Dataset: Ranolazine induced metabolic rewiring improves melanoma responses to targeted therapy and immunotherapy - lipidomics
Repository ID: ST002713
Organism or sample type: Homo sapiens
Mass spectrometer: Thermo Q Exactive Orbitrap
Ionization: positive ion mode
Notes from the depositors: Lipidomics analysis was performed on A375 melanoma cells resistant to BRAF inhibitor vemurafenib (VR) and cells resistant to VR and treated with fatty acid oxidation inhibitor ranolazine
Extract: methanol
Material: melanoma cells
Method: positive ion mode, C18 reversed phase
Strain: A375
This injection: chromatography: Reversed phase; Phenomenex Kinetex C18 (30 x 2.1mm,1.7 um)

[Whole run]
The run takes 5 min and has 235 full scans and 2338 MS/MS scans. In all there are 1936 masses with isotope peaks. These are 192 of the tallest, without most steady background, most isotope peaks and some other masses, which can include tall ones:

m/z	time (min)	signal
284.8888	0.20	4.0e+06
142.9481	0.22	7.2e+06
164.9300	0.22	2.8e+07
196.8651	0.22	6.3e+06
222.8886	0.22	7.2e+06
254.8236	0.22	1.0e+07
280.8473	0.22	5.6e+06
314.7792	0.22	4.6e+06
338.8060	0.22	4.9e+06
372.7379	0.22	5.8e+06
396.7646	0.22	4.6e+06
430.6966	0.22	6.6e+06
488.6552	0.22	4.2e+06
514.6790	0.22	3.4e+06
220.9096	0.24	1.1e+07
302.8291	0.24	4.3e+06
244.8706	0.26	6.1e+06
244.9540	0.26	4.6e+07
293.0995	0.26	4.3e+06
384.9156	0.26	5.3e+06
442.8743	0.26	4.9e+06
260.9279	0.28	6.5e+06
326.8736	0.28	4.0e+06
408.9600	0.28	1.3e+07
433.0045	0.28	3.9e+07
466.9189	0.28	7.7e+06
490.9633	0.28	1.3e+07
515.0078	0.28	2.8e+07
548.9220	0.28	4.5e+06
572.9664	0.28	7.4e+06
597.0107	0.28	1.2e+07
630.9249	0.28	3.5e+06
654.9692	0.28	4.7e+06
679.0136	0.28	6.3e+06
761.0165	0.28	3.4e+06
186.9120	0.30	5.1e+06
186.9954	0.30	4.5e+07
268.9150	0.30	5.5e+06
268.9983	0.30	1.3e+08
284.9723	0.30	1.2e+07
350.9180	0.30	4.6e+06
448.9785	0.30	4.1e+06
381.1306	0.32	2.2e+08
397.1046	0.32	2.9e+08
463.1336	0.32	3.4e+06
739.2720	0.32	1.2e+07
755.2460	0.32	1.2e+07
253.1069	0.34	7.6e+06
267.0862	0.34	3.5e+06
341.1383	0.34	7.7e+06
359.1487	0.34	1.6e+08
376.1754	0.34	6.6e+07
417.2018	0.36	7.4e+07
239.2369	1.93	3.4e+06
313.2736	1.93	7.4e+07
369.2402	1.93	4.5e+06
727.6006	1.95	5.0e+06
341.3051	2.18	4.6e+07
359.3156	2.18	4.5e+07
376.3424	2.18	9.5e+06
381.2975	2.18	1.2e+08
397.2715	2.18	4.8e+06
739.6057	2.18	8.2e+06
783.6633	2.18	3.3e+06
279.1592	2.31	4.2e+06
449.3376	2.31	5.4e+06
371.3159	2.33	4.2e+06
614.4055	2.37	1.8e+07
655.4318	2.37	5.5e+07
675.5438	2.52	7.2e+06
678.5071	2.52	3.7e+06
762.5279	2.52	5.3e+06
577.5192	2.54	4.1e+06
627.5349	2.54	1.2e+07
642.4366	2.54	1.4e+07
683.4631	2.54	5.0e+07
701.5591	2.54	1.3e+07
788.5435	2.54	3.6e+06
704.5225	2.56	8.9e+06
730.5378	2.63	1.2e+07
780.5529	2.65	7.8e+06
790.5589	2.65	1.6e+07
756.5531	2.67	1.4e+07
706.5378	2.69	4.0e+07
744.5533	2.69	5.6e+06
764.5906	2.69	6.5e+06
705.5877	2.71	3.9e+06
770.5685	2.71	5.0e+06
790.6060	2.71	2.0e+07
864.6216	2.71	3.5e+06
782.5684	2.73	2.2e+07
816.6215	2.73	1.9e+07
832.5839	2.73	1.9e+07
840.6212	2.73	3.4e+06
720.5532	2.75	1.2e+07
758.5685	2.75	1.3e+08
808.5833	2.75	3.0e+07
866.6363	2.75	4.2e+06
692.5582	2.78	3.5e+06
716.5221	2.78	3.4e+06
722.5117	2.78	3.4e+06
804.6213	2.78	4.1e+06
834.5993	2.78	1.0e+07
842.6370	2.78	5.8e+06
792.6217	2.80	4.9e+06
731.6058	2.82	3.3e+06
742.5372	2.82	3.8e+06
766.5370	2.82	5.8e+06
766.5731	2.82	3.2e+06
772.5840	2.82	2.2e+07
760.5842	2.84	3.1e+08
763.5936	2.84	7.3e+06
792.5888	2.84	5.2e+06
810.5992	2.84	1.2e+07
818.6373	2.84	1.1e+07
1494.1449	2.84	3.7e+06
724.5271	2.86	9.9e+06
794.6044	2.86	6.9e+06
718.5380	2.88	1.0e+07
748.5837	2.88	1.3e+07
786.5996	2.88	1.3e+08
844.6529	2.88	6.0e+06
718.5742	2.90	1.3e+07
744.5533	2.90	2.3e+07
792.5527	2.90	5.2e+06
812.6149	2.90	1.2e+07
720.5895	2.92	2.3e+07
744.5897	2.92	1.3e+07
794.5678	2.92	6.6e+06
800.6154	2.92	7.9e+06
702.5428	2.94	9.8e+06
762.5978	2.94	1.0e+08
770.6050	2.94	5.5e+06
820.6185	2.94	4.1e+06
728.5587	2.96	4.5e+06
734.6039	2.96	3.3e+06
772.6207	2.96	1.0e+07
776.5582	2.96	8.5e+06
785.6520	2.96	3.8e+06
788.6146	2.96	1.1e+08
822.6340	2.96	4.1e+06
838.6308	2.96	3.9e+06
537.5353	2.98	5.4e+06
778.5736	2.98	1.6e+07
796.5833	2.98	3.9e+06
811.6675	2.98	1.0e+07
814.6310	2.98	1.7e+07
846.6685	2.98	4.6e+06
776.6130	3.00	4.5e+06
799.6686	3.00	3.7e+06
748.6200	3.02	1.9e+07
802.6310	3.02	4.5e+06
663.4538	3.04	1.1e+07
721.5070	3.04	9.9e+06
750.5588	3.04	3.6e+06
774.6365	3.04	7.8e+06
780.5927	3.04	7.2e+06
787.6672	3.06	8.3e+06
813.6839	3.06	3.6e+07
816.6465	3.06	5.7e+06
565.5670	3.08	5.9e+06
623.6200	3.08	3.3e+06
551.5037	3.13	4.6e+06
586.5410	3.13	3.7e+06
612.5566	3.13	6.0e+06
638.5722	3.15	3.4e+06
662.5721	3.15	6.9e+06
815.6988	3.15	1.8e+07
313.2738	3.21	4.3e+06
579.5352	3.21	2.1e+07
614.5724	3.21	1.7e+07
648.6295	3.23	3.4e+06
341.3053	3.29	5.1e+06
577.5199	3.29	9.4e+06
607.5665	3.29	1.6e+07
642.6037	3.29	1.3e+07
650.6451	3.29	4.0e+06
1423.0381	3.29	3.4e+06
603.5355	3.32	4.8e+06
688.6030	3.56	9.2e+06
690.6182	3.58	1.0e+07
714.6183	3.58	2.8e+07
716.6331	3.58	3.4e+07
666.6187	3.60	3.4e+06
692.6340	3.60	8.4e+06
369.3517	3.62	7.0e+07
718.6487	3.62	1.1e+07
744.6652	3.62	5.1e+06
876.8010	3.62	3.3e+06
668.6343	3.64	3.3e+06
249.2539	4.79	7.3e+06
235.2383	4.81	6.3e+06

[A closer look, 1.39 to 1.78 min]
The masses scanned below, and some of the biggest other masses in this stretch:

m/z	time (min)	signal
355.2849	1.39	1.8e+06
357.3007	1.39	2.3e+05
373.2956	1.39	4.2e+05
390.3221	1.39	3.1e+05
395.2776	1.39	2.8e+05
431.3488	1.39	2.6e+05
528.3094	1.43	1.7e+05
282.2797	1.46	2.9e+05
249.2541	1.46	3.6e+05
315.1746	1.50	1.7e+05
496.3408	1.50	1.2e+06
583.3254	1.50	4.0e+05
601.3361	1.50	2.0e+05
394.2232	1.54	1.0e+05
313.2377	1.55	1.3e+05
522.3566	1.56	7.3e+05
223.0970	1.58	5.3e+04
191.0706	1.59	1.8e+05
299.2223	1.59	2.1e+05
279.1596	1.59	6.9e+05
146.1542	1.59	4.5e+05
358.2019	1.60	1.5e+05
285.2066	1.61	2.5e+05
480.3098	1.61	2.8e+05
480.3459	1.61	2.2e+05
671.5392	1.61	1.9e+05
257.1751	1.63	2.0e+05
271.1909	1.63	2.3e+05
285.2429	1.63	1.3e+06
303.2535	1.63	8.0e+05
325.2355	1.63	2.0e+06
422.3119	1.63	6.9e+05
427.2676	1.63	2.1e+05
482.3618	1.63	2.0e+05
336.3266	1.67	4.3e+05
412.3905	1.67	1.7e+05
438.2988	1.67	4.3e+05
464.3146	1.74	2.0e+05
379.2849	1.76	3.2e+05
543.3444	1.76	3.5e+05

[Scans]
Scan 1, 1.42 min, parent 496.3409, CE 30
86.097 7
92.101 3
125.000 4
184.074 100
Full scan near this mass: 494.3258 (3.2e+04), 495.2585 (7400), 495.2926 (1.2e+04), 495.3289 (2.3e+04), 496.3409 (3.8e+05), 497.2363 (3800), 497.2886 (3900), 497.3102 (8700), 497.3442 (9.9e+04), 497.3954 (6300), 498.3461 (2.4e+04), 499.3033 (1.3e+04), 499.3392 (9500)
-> Composition C24H51NO7P+; not identified further. Confidence 0.99. Likely class: Glycerophospholipids.
Peak assignments: m/z 86.097 C5H12N+ | m/z 125.000 C2H6O4P+ | m/z 184.074 C5H15NO4P+

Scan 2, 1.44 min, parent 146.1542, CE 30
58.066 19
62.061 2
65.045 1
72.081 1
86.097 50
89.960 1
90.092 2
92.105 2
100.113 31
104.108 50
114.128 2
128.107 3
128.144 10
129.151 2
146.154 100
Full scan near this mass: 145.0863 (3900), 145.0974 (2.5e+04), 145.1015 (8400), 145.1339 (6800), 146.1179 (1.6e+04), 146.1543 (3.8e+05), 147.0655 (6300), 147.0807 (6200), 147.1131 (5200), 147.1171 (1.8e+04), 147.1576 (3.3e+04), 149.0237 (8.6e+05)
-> Composition C8H20NO+; not identified further. Confidence 1.00. Likely class: Organonitrogen compounds.
Peak assignments: m/z 58.066 C3H8N+ | m/z 62.061 C2H8NO+ | m/z 86.097 C5H12N+ | m/z 100.113 C6H14N+ | m/z 104.108 C5H14NO+ | m/z 114.128 C7H16N+ | m/z 128.144 C8H18N+ | m/z 146.154 precursor

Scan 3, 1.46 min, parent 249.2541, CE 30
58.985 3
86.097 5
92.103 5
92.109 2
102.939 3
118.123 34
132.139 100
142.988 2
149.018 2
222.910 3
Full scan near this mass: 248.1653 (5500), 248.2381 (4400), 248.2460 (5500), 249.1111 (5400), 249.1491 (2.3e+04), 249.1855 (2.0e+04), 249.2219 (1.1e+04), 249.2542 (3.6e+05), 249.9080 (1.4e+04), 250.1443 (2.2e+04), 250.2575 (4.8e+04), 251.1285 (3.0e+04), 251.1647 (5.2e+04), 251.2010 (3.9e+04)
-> By mass alone: 132.139 C7H18NO+, 118.123 C6H16NO+.

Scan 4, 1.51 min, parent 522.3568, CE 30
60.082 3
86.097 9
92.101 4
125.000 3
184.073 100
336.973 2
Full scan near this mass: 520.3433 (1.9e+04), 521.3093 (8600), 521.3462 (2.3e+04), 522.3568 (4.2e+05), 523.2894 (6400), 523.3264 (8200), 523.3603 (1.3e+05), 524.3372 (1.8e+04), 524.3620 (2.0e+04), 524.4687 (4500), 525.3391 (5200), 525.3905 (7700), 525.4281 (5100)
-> Composition C26H53NO7P+; not identified further. Confidence 1.00. Likely class: Glycerophospholipids.
Peak assignments: m/z 86.097 C5H12N+ | m/z 184.073 C5H15NO4P+

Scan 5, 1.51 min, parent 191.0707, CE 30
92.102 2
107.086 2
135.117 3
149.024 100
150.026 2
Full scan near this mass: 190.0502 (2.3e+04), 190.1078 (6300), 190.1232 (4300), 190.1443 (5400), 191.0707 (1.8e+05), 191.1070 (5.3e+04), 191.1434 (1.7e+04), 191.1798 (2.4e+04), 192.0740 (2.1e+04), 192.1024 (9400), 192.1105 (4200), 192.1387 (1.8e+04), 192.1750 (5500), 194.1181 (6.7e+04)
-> Best ion formula, uncertain: C11H11O3+. Confidence 0.81.
Peak assignments: m/z 149.024 C8H5O3+

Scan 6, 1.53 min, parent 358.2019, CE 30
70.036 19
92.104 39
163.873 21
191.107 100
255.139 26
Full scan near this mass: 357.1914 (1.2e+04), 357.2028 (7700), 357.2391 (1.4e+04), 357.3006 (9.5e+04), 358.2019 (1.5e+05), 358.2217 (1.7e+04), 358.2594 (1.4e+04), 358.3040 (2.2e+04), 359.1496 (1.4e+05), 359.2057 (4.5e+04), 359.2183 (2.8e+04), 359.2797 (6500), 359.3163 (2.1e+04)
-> Composition C21H28NO4+; not identified further. Confidence 0.92.
Peak assignments: m/z 191.107 C12H15O2+ | m/z 255.139 C17H19O2+

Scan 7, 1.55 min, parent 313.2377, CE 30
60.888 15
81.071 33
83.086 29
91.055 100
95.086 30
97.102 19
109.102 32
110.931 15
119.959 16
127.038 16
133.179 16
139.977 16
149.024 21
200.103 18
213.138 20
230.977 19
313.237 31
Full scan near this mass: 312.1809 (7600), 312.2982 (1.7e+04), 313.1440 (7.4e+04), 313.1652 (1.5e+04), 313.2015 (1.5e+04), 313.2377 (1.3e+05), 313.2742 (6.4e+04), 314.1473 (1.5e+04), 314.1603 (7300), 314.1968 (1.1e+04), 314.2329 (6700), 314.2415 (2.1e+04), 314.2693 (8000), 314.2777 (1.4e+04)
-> Composition C18H33O4+; not identified further. Confidence 0.92.
Peak assignments: m/z 81.071 C6H9+ | m/z 83.086 C6H11+ | m/z 91.055 C7H7+ | m/z 95.086 C7H11+ | m/z 97.102 C7H13+ | m/z 109.102 C8H13+ | m/z 313.237 precursor

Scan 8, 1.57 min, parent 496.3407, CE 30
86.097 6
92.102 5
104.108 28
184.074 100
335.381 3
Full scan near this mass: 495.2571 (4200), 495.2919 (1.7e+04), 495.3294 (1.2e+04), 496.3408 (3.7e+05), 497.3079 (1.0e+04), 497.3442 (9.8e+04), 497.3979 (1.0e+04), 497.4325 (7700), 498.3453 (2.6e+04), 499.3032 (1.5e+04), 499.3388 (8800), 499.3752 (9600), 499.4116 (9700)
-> Fragments are those of a lysophosphatidylcholine. Mass fits LPC 16:0, C24H50NO7P, as [M+H]+.
Peak assignments: m/z 86.097 C5H12N+ | m/z 104.108 C5H14NO+ | m/z 184.074 C5H15NO4P+

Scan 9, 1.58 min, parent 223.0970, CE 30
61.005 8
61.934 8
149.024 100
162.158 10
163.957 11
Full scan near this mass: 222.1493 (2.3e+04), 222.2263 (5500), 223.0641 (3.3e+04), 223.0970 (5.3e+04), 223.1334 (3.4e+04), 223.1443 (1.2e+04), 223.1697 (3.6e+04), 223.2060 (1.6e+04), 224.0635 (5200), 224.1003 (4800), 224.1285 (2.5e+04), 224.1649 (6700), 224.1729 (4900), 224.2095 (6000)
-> [M+H]+ of C12H14O4; a weak lead is Diethyl phthalate, CCOC(=O)c1ccccc1C(=O)OCC or something close to it. Confidence 0.52. The spectrum may be mixed.
Peak assignments: m/z 149.024 C8H5O3+
Possible structures for C12H14O4 [M+H]+ (probability): Diethyl phthalate, CCOC(=O)c1ccccc1C(=O)OCC: 0.48 | not listed: 0.52

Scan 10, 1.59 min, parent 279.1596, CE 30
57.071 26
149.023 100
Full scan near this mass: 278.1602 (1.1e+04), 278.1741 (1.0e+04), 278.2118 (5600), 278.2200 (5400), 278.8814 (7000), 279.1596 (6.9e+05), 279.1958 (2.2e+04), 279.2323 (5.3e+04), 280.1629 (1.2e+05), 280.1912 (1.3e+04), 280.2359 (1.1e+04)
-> [M+H]+ of C16H22O4; a weak lead is Diisobutyl phthalate, CC(C)COC(=O)c1ccccc1C(=O)OCC(C)C or something close to it. Confidence 0.53. Likely class: Benzene and substituted derivatives.
Peak assignments: m/z 57.071 C4H9+ | m/z 149.023 C8H5O3+

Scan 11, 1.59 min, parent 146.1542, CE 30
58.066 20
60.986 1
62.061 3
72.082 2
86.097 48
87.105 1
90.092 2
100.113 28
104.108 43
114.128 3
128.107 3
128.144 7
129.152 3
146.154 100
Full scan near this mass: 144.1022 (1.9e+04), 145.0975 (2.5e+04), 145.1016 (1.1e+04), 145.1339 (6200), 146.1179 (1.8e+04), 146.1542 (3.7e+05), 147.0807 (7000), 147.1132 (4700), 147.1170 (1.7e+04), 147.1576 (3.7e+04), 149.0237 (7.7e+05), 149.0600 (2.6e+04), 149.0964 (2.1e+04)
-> Ion C8H20NO+, likely [M+H]+ of C8H19NO; structure open. Confidence 0.90. Likely class: Organonitrogen compounds.
Peak assignments: m/z 58.066 C3H8N+ | m/z 62.061 C2H8NO+ | m/z 86.097 C5H12N+ | m/z 100.113 C6H14N+ | m/z 104.108 C5H14NO+ | m/z 114.128 C7H16N+ | m/z 128.144 C8H18N+ | m/z 146.154 precursor
Possible structures for C8H19NO [M+H]+ (probability): N-ethyl-N-propylpropan-1-amine oxide, CCC[N+]([O-])(CC)CCC: 0.31 | CCCC[N+](C)([O-])CCC (in silico): 0.06 | not listed: 0.63

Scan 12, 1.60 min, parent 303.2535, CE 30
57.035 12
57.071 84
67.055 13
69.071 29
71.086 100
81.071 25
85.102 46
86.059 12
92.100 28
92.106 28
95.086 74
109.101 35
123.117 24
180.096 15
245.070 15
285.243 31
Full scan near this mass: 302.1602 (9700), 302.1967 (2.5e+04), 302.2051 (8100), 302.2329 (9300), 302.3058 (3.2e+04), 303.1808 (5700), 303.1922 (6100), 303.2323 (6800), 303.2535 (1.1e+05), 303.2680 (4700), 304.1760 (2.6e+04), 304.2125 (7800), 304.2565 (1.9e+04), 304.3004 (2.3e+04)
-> Tentatively the lipid MG 14:0 (C17H34O4, [M+H]+). Confidence 0.50.
Peak assignments: m/z 57.035 C3H5O+ | m/z 57.071 C4H9+ | m/z 67.055 C5H7+ | m/z 69.071 C5H9+ | m/z 71.086 C5H11+ | m/z 81.071 C6H9+ | m/z 85.102 C6H13+ | m/z 95.086 C7H11+ | m/z 109.101 C8H13+ | m/z 123.117 C9H15+

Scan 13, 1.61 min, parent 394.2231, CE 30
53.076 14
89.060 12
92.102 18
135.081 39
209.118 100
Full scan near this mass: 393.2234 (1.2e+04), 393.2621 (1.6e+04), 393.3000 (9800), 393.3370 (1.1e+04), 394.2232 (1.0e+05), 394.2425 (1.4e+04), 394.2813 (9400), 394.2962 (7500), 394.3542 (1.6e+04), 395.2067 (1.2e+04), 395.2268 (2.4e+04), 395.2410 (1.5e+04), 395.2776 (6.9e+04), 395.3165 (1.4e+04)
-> Likely Bisphenol A bis(2,3-dihydroxypropyl) ether, CC(C)(c1ccc(OCC(O)CO)cc1)c1ccc(OCC(O)CO)cc1 or a close isomer (C21H28O6, [M+NH4]+). Confidence 0.90. Likely class: Benzene and substituted derivatives.
Peak assignments: m/z 135.081 C9H11O+ | m/z 209.118 C12H17O3+
Possible structures for C21H28O6 [M+NH4]+ (probability): Bisphenol A bis(2,3-dihydroxypropyl) ether, CC(C)(c1ccc(OCC(O)CO)cc1)c1ccc(OCC(O)CO)cc1: 0.46 | not listed: 0.54

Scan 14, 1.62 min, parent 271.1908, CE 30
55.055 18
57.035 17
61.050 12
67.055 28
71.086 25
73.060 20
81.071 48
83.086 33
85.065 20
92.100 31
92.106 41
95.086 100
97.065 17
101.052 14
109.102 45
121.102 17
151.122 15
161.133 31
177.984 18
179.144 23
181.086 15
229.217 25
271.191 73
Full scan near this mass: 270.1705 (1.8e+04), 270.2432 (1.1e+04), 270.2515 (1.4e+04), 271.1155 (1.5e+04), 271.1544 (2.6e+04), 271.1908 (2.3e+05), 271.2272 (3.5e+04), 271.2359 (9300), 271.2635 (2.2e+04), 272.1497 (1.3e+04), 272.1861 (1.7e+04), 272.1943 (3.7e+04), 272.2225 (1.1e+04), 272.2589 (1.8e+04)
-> Composition C15H27O4+; not identified further. Confidence 0.99.
Peak assignments: m/z 55.055 C4H7+ | m/z 57.035 C3H5O+ | m/z 67.055 C5H7+ | m/z 71.086 C5H11+ | m/z 81.071 C6H9+ | m/z 83.086 C6H11+ | m/z 85.065 C5H9O+ | m/z 95.086 C7H11+ | m/z 97.065 C6H9O+ | m/z 109.102 C8H13+ | m/z 121.102 C9H13+ | m/z 161.133 C12H17+ | m/z 179.144 C12H19O+ | m/z 271.191 precursor

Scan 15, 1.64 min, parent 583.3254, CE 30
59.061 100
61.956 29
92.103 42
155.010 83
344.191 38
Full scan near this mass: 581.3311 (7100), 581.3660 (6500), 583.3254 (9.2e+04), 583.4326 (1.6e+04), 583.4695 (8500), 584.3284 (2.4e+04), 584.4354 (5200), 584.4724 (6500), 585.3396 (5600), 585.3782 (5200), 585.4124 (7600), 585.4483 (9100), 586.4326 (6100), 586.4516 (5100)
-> Best ion formula, uncertain: C27H52O11P+. This scan alone may not settle the call. Some main peaks are unassigned, so the spectrum may be mixed.

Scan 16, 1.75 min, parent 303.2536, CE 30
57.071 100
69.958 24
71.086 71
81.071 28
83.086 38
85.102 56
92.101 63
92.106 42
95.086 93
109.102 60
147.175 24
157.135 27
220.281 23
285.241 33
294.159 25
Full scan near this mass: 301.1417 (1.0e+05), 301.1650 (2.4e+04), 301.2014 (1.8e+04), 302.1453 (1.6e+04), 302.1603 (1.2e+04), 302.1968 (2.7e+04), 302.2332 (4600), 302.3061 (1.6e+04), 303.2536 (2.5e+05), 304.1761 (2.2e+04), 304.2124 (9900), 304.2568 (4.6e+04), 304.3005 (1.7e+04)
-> Ion C17H35O4+, likely [M+H]+ of C17H34O4; structure open. This scan alone may not settle the call. Confidence 0.89.
Peak assignments: m/z 57.071 C4H9+ | m/z 71.086 C5H11+ | m/z 81.071 C6H9+ | m/z 83.086 C6H11+ | m/z 85.102 C6H13+ | m/z 95.086 C7H11+ | m/z 109.102 C8H13+

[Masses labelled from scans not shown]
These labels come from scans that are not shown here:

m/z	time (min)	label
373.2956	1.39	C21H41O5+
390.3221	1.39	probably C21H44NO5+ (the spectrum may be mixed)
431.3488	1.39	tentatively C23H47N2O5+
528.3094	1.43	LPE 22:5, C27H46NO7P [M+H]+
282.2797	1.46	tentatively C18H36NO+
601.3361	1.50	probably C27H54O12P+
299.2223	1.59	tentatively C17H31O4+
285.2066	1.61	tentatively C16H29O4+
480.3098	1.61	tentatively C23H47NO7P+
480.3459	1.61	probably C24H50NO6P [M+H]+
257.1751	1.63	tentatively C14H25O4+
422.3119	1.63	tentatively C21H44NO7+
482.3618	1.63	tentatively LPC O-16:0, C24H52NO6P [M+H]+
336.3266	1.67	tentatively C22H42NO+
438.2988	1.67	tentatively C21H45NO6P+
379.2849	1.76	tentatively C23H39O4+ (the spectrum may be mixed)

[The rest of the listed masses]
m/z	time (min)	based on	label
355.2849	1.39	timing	probably [M+H-H2O]+ of the molecule that gives 373.2956 (C21H40O5)
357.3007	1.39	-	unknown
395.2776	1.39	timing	probably [M+Na]+ of the molecule that gives 373.2956 (C21H40O5)
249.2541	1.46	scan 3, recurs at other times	unknown (perhaps background, or a peak's tail)
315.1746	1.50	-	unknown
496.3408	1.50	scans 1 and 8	LPC 16:0, C24H50NO7P [M+H]+
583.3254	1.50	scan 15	tentatively C27H52O11P+ (the spectrum may be mixed)
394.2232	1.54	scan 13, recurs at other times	likely Bisphenol A bis(2,3-dihydroxypropyl) ether or an isomer, C21H28O6 [M+NH4]+, usually a lab contaminant (perhaps background, or a peak's tail)
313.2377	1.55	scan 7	C18H33O4+
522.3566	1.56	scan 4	C26H53NO7P+
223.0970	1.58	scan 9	tentatively Diethyl phthalate or an isomer, C12H14O4 [M+H]+ (the spectrum may be mixed), usually a lab contaminant
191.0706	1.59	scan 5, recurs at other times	tentatively C11H11O3+ (perhaps background, or a peak's tail)
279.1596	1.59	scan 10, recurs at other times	tentatively Diisobutyl phthalate or an isomer, C16H22O4 [M+H]+, usually a lab contaminant (perhaps background, or a peak's tail)
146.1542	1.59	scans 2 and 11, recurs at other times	probably C8H19NO [M+H]+ (perhaps background, or a peak's tail)
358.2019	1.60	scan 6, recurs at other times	C21H28NO4+ (perhaps background, or a peak's tail)
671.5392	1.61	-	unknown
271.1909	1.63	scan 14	C15H27O4+
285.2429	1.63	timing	probably [M+H-H2O]+ of the molecule that gives 303.2535 (tentatively MG 14:0)
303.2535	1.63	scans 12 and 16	tentatively MG 14:0, C17H34O4 [M+H]+
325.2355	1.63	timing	probably [M+Na]+ of the molecule that gives 303.2535 (tentatively MG 14:0)
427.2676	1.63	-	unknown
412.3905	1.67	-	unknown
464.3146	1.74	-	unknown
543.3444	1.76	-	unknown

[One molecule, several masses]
- At 1.39 min, 3 masses probably come from one molecule, C21H40O5: 373.2956 [M+H]+, 395.2776 [M+Na]+ and 355.2849 [M+H-H2O]+.
- At 1.63 min, 3 masses probably come from one molecule, tentatively MG 14:0 (C17H34O4): 303.2535 [M+H]+, 325.2355 [M+Na]+ and 285.2429 [M+H-H2O]+.